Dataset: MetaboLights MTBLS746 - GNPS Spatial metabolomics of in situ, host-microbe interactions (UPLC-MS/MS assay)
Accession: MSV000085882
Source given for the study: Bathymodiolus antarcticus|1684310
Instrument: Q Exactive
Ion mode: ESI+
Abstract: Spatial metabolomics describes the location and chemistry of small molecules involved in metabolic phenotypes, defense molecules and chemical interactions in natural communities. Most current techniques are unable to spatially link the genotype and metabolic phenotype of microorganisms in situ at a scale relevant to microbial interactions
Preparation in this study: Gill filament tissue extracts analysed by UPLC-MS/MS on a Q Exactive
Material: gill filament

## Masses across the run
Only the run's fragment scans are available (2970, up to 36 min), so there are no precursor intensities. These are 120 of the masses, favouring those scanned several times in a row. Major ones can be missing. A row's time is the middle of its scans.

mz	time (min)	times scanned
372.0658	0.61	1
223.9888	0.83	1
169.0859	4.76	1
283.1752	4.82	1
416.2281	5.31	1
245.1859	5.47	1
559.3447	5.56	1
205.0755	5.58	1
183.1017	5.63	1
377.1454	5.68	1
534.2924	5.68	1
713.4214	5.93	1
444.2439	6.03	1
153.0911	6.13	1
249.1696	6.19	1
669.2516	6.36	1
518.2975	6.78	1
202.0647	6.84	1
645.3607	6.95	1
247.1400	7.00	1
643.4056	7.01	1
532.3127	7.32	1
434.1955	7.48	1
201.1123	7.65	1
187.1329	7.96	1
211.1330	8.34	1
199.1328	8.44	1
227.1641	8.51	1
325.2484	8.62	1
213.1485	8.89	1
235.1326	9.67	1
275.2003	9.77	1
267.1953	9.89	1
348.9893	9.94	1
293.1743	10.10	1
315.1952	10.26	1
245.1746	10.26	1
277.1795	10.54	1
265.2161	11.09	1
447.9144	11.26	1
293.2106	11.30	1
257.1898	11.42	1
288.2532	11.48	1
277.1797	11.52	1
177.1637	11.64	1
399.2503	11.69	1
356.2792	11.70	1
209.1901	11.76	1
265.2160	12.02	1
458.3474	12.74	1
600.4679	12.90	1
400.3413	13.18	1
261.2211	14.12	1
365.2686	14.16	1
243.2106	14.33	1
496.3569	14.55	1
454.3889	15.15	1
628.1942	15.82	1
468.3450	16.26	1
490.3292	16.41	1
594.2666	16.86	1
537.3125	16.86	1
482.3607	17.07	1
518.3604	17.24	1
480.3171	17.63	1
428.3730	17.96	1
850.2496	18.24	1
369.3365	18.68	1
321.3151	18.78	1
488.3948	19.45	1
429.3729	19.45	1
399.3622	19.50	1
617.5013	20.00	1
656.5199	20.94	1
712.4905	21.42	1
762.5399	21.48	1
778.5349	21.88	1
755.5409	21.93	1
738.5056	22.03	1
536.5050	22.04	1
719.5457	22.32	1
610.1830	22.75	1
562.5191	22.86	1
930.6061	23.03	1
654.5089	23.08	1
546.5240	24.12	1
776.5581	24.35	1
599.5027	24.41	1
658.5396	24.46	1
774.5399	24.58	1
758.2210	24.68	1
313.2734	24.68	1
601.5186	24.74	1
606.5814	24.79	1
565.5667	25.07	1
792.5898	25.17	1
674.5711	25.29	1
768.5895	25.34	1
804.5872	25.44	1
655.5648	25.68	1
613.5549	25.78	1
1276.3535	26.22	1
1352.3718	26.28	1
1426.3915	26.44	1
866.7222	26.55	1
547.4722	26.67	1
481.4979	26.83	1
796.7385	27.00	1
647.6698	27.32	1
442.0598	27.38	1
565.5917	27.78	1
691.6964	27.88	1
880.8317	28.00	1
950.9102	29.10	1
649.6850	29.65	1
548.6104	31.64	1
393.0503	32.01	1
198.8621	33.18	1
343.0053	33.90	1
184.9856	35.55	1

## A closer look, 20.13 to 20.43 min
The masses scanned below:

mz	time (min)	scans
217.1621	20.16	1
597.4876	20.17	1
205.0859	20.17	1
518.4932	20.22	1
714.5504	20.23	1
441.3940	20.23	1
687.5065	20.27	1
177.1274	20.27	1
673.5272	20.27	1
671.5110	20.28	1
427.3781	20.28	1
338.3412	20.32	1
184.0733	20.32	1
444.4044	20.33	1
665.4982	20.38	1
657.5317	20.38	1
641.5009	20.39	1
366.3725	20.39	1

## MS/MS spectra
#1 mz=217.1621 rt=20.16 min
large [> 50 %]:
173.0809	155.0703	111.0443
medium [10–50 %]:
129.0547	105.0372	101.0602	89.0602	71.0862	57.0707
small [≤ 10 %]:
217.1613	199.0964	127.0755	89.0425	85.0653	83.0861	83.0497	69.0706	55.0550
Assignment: Small ions: 71.0862 C5H11+.

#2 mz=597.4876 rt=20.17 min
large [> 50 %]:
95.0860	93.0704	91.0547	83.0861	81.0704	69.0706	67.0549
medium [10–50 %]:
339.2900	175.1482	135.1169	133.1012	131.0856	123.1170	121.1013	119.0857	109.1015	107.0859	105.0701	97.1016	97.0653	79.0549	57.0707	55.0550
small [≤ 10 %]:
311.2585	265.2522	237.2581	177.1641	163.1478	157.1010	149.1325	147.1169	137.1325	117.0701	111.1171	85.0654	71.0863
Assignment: Best ion formula, uncertain: C39H65O4+.
Peak formulas, by exact mass:
  m/z 339.2900 C21H39O3+
  m/z 311.2585 C19H35O3+
  m/z 237.2581 C17H33+
  m/z 177.1641 C13H21+
  m/z 175.1482 C13H19+
  m/z 163.1478 C12H19+
  m/z 157.1010 C12H13+
  m/z 149.1325 C11H17+
  m/z 147.1169 C11H15+
  m/z 137.1325 C10H17+
  m/z 135.1169 C10H15+
  m/z 133.1012 C10H13+
  m/z 131.0856 C10H11+
  m/z 123.1170 C9H15+
  m/z 121.1013 C9H13+
  m/z 119.0857 C9H11+
  m/z 117.0701 C9H9+
  m/z 111.1171 C8H15+
  m/z 109.1015 C8H13+
  m/z 107.0859 C8H11+
  m/z 105.0701 C8H9+
  m/z 97.1016 C7H13+
  m/z 97.0653 C6H9O+
  m/z 95.0860 C7H11+
  m/z 93.0704 C7H9+
  m/z 91.0547 C7H7+
  m/z 85.0654 C5H9O+
  m/z 83.0861 C6H11+
  m/z 81.0704 C6H9+
  m/z 79.0549 C6H7+
  m/z 71.0863 C5H11+
  m/z 69.0706 C5H9+
  m/z 67.0549 C5H7+
  m/z 57.0707 C4H9+
  m/z 55.0550 C4H7+

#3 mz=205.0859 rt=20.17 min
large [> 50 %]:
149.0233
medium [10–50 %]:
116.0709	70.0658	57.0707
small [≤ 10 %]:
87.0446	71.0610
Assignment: Precursor loses C4H8 to 149.0233. Small ions: 149.0233 C8H5O3+, 71.0610 C3H7N2+, 70.0658 C4H8N+. Often a marker: 149.0233 (phthalate); isomers are possible.

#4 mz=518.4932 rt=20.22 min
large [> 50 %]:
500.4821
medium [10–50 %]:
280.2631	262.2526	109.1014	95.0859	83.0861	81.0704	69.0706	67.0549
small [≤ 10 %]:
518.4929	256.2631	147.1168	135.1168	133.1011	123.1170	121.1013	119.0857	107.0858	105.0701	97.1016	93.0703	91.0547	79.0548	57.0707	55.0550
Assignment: The ion is C34H64NO2+.

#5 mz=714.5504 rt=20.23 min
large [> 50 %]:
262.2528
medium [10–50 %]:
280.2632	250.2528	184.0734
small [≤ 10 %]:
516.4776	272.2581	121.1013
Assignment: Probably HexCer 34:2;O3, C40H75NO9, as [M+H]+.
Peak formulas, by exact mass:
  m/z 516.4776 C34H62NO2+
  m/z 262.2528 C18H32N+
  m/z 250.2528 C17H32N+

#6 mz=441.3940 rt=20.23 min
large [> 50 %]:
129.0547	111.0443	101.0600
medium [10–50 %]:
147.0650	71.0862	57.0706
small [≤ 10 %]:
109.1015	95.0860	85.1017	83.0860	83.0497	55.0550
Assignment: Ion C27H53O4+, likely [M+H]+ of C27H52O4; structure open. Likely class: Fatty Acyls.
Possible structures for C27H52O4 [M+H]+ (probability):
  0.14 CCCCCCCCCCCCCOC(=O)CCCCC(=O)OCCCCCCCC (in silico)
  0.86 something else
Peak formulas, by exact mass:
  m/z 147.0650 C6H11O4+
  m/z 129.0547 C6H9O3+
  m/z 111.0443 C6H7O2+
  m/z 101.0600 C5H9O2+
  m/z 85.1017 C6H13+
  m/z 83.0497 C5H7O+
  m/z 71.0862 C5H11+
  m/z 57.0706 C4H9+
  m/z 55.0550 C4H7+

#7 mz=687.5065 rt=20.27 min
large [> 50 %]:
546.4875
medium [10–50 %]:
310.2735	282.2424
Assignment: Best ion formula, uncertain: C37H72N2O7P+.

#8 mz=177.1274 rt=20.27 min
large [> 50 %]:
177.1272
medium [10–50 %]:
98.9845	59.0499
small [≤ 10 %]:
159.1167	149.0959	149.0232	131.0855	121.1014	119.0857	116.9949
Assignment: The ion is C12H17O+.

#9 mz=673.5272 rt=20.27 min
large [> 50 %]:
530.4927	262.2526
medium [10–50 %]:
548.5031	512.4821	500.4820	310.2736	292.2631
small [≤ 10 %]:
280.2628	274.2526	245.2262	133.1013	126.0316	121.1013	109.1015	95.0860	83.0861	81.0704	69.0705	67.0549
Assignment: Best ion formula, uncertain: C37H74N2O6P+.

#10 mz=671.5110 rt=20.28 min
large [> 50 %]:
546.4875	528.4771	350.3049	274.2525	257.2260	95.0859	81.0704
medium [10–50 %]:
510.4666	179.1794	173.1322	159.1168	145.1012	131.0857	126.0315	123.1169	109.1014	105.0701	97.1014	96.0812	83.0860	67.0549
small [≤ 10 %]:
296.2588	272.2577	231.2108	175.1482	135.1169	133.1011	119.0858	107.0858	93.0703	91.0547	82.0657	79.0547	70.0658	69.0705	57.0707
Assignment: Small ions: 159.1168 C12H15+, 145.1012 C11H13+, 135.1169 C10H15+, 133.1011 C10H13+, 131.0857 C10H11+, 123.1169 C9H15+, 119.0858 C9H11+, 109.1014 C8H13+, 107.0858 C8H11+, 105.0701 C8H9+, 97.1014 C7H13+, 96.0812 C6H10N+, 95.0859 C7H11+, 93.0703 C7H9+, 83.0860 C6H11+, 81.0704 C6H9+, 79.0547 C6H7+, 69.0705 C5H9+, 67.0549 C5H7+.

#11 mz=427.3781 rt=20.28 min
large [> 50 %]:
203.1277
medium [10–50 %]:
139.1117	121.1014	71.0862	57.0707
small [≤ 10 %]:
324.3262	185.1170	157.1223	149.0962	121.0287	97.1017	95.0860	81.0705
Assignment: Ion C26H51O4+, likely [M+H]+ of C26H50O4; structure open. Likely class: Fatty Acyls.
Possible structures for C26H50O4 [M+H]+ (probability):
  0.11 bis (2ethylhexyl) sebacate, CCCCC(CC)COC(=O)CCCCCCCCC(=O)OCC(CC)CCCC
  0.08 Dioctyl sebacate, CCCCCCCCOC(=O)CCCCCCCCC(=O)OCCCCCCCC
  0.81 something else
Peak formulas, by exact mass:
  m/z 203.1277 C10H19O4+
  m/z 185.1170 C10H17O3+
  m/z 149.0962 C10H13O+
  m/z 139.1117 C9H15O+
  m/z 121.1014 C9H13+
  m/z 95.0860 C7H11+
  m/z 81.0705 C6H9+
  m/z 71.0862 C5H11+
  m/z 57.0707 C4H9+

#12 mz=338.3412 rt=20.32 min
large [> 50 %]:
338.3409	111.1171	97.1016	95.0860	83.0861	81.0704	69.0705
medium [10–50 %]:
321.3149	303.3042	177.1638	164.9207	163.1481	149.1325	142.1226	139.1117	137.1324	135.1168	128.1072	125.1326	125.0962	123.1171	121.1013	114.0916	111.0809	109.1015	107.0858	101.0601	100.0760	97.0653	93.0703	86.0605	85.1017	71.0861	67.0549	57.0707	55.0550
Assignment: Ion C22H44NO+, likely [M+H]+ of C22H43NO; structure open. Likely class: Fatty Acyls.
Peak formulas, by exact mass:
  m/z 338.3409 precursor
  m/z 177.1638 C13H21+
  m/z 163.1481 C12H19+
  m/z 149.1325 C11H17+
  m/z 142.1226 C8H16NO+
  m/z 139.1117 C9H15O+
  m/z 137.1324 C10H17+
  m/z 135.1168 C10H15+
  m/z 128.1072 C7H14NO+
  m/z 125.1326 C9H17+
  m/z 125.0962 C8H13O+
  m/z 123.1171 C9H15+
  m/z 121.1013 C9H13+
  m/z 114.0916 C6H12NO+
  m/z 111.1171 C8H15+
  m/z 111.0809 C7H11O+
  m/z 109.1015 C8H13+
  m/z 107.0858 C8H11+
  m/z 100.0760 C5H10NO+
  m/z 97.1016 C7H13+
  m/z 97.0653 C6H9O+
  m/z 95.0860 C7H11+
  m/z 93.0703 C7H9+
  m/z 86.0605 C4H8NO+
  m/z 85.1017 C6H13+
  m/z 83.0861 C6H11+
  m/z 81.0704 C6H9+
  m/z 71.0861 C5H11+
  m/z 69.0705 C5H9+
  m/z 67.0549 C5H7+
  m/z 57.0707 C4H9+
  m/z 55.0550 C4H7+

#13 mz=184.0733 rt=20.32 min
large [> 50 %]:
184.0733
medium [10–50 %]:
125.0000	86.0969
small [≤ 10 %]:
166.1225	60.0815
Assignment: The ion is C5H15NO4P+.
Possible structures for C5H14NO4P [M]+ (probability):
  0.49 Phosphocholine, C[N+](C)(C)CCOP(=O)([O-])O
  0.51 something else
Peak formulas, by exact mass:
  m/z 184.0733 precursor
  m/z 125.0000 C2H6O4P+
  m/z 86.0969 C5H12N+
  m/z 60.0815 C3H10N+

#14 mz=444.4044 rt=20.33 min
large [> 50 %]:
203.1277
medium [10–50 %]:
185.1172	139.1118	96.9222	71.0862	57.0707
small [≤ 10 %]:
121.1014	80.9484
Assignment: Elutes with scan 11, and the two masses fit one molecule, C26H50O4, as [M+H]+ there and [M+NH4]+ here. The ion is then C26H54NO4+.
Possible structures for C26H50O4 [M+NH4]+ (probability):
  0.22 bis (2ethylhexyl) sebacate, CCCCC(CC)COC(=O)CCCCCCCCC(=O)OCC(CC)CCCC
  0.08 Dioctyl sebacate, CCCCCCCCOC(=O)CCCCCCCCC(=O)OCCCCCCCC
  0.70 something else
Peak formulas, by exact mass:
  m/z 203.1277 C10H19O4+
  m/z 185.1172 C10H17O3+
  m/z 139.1118 C9H15O+
  m/z 121.1014 C9H13+
  m/z 71.0862 C5H11+
  m/z 57.0707 C4H9+

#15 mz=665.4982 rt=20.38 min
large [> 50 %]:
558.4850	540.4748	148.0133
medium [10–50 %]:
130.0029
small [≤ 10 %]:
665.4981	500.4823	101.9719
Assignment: Best ion formula, uncertain: C36H71N2NaO5P+. Another ion of the same compound would help confirm this.

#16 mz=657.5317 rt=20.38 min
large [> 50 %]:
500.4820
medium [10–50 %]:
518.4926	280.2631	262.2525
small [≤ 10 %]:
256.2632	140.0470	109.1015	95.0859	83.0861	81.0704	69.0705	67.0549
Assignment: Small ions: 95.0859 C7H11+, 81.0704 C6H9+, 67.0549 C5H7+.

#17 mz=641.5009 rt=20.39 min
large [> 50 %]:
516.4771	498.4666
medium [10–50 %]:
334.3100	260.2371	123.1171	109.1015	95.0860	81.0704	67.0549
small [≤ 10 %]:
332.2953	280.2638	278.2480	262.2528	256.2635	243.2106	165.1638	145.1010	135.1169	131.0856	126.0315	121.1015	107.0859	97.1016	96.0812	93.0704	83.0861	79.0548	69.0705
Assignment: Best ion formula, uncertain: C36H70N2O5P+. Another ion of the same compound would help confirm this.

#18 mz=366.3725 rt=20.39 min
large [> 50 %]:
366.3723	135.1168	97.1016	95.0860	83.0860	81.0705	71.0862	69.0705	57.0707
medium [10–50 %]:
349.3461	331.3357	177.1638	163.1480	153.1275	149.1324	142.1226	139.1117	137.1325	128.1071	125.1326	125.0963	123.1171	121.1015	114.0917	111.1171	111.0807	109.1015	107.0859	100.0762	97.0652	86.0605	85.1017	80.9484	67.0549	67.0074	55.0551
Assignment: Ion C24H48NO+, likely [M+H]+ of C24H47NO; structure open. Likely class: Fatty Acyls.
Peak formulas, by exact mass:
  m/z 366.3723 precursor
  m/z 177.1638 C13H21+
  m/z 163.1480 C12H19+
  m/z 153.1275 C10H17O+
  m/z 149.1324 C11H17+
  m/z 142.1226 C8H16NO+
  m/z 139.1117 C9H15O+
  m/z 137.1325 C10H17+
  m/z 135.1168 C10H15+
  m/z 128.1071 C7H14NO+
  m/z 125.1326 C9H17+
  m/z 125.0963 C8H13O+
  m/z 123.1171 C9H15+
  m/z 121.1015 C9H13+
  m/z 114.0917 C6H12NO+
  m/z 111.1171 C8H15+
  m/z 111.0807 C7H11O+
  m/z 109.1015 C8H13+
  m/z 107.0859 C8H11+
  m/z 100.0762 C5H10NO+
  m/z 97.1016 C7H13+
  m/z 97.0652 C6H9O+
  m/z 95.0860 C7H11+
  m/z 86.0605 C4H8NO+
  m/z 85.1017 C6H13+
  m/z 83.0860 C6H11+
  m/z 81.0705 C6H9+
  m/z 71.0862 C5H11+
  m/z 69.0705 C5H9+
  m/z 67.0549 C5H7+
  m/z 57.0707 C4H9+
  m/z 55.0551 C4H7+

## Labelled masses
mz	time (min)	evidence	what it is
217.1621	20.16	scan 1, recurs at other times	unknown (perhaps background, or a peak's tail)
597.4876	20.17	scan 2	tentatively C39H65O4+
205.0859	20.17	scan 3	unknown
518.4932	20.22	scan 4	probably C34H64NO2+
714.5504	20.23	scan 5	likely HexCer 34:2;O3, C40H75NO9 [M+H]+
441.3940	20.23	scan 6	probably C27H52O4 [M+H]+
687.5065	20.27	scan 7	tentatively C37H72N2O7P+
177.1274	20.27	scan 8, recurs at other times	probably C12H17O+ (perhaps background, or a peak's tail)
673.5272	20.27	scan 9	tentatively C37H74N2O6P+
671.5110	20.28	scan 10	unknown
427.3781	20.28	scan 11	probably C26H50O4 [M+H]+
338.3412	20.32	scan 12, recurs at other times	probably C22H43NO [M+H]+ (perhaps background, or a peak's tail)
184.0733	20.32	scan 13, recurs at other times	C5H15NO4P+ (perhaps background, or a peak's tail)
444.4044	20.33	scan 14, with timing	probably [M+NH4]+ of the molecule that gives 427.3781 (C26H50O4)
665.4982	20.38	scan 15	tentatively C36H71N2NaO5P+
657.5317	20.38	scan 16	unknown
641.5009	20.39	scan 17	tentatively C36H70N2O5P+
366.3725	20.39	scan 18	probably C24H47NO [M+H]+

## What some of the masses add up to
- At 20.28 min, 2 masses probably come from one molecule, C26H50O4: 427.3781 [M+H]+ and 444.4044 [M+NH4]+.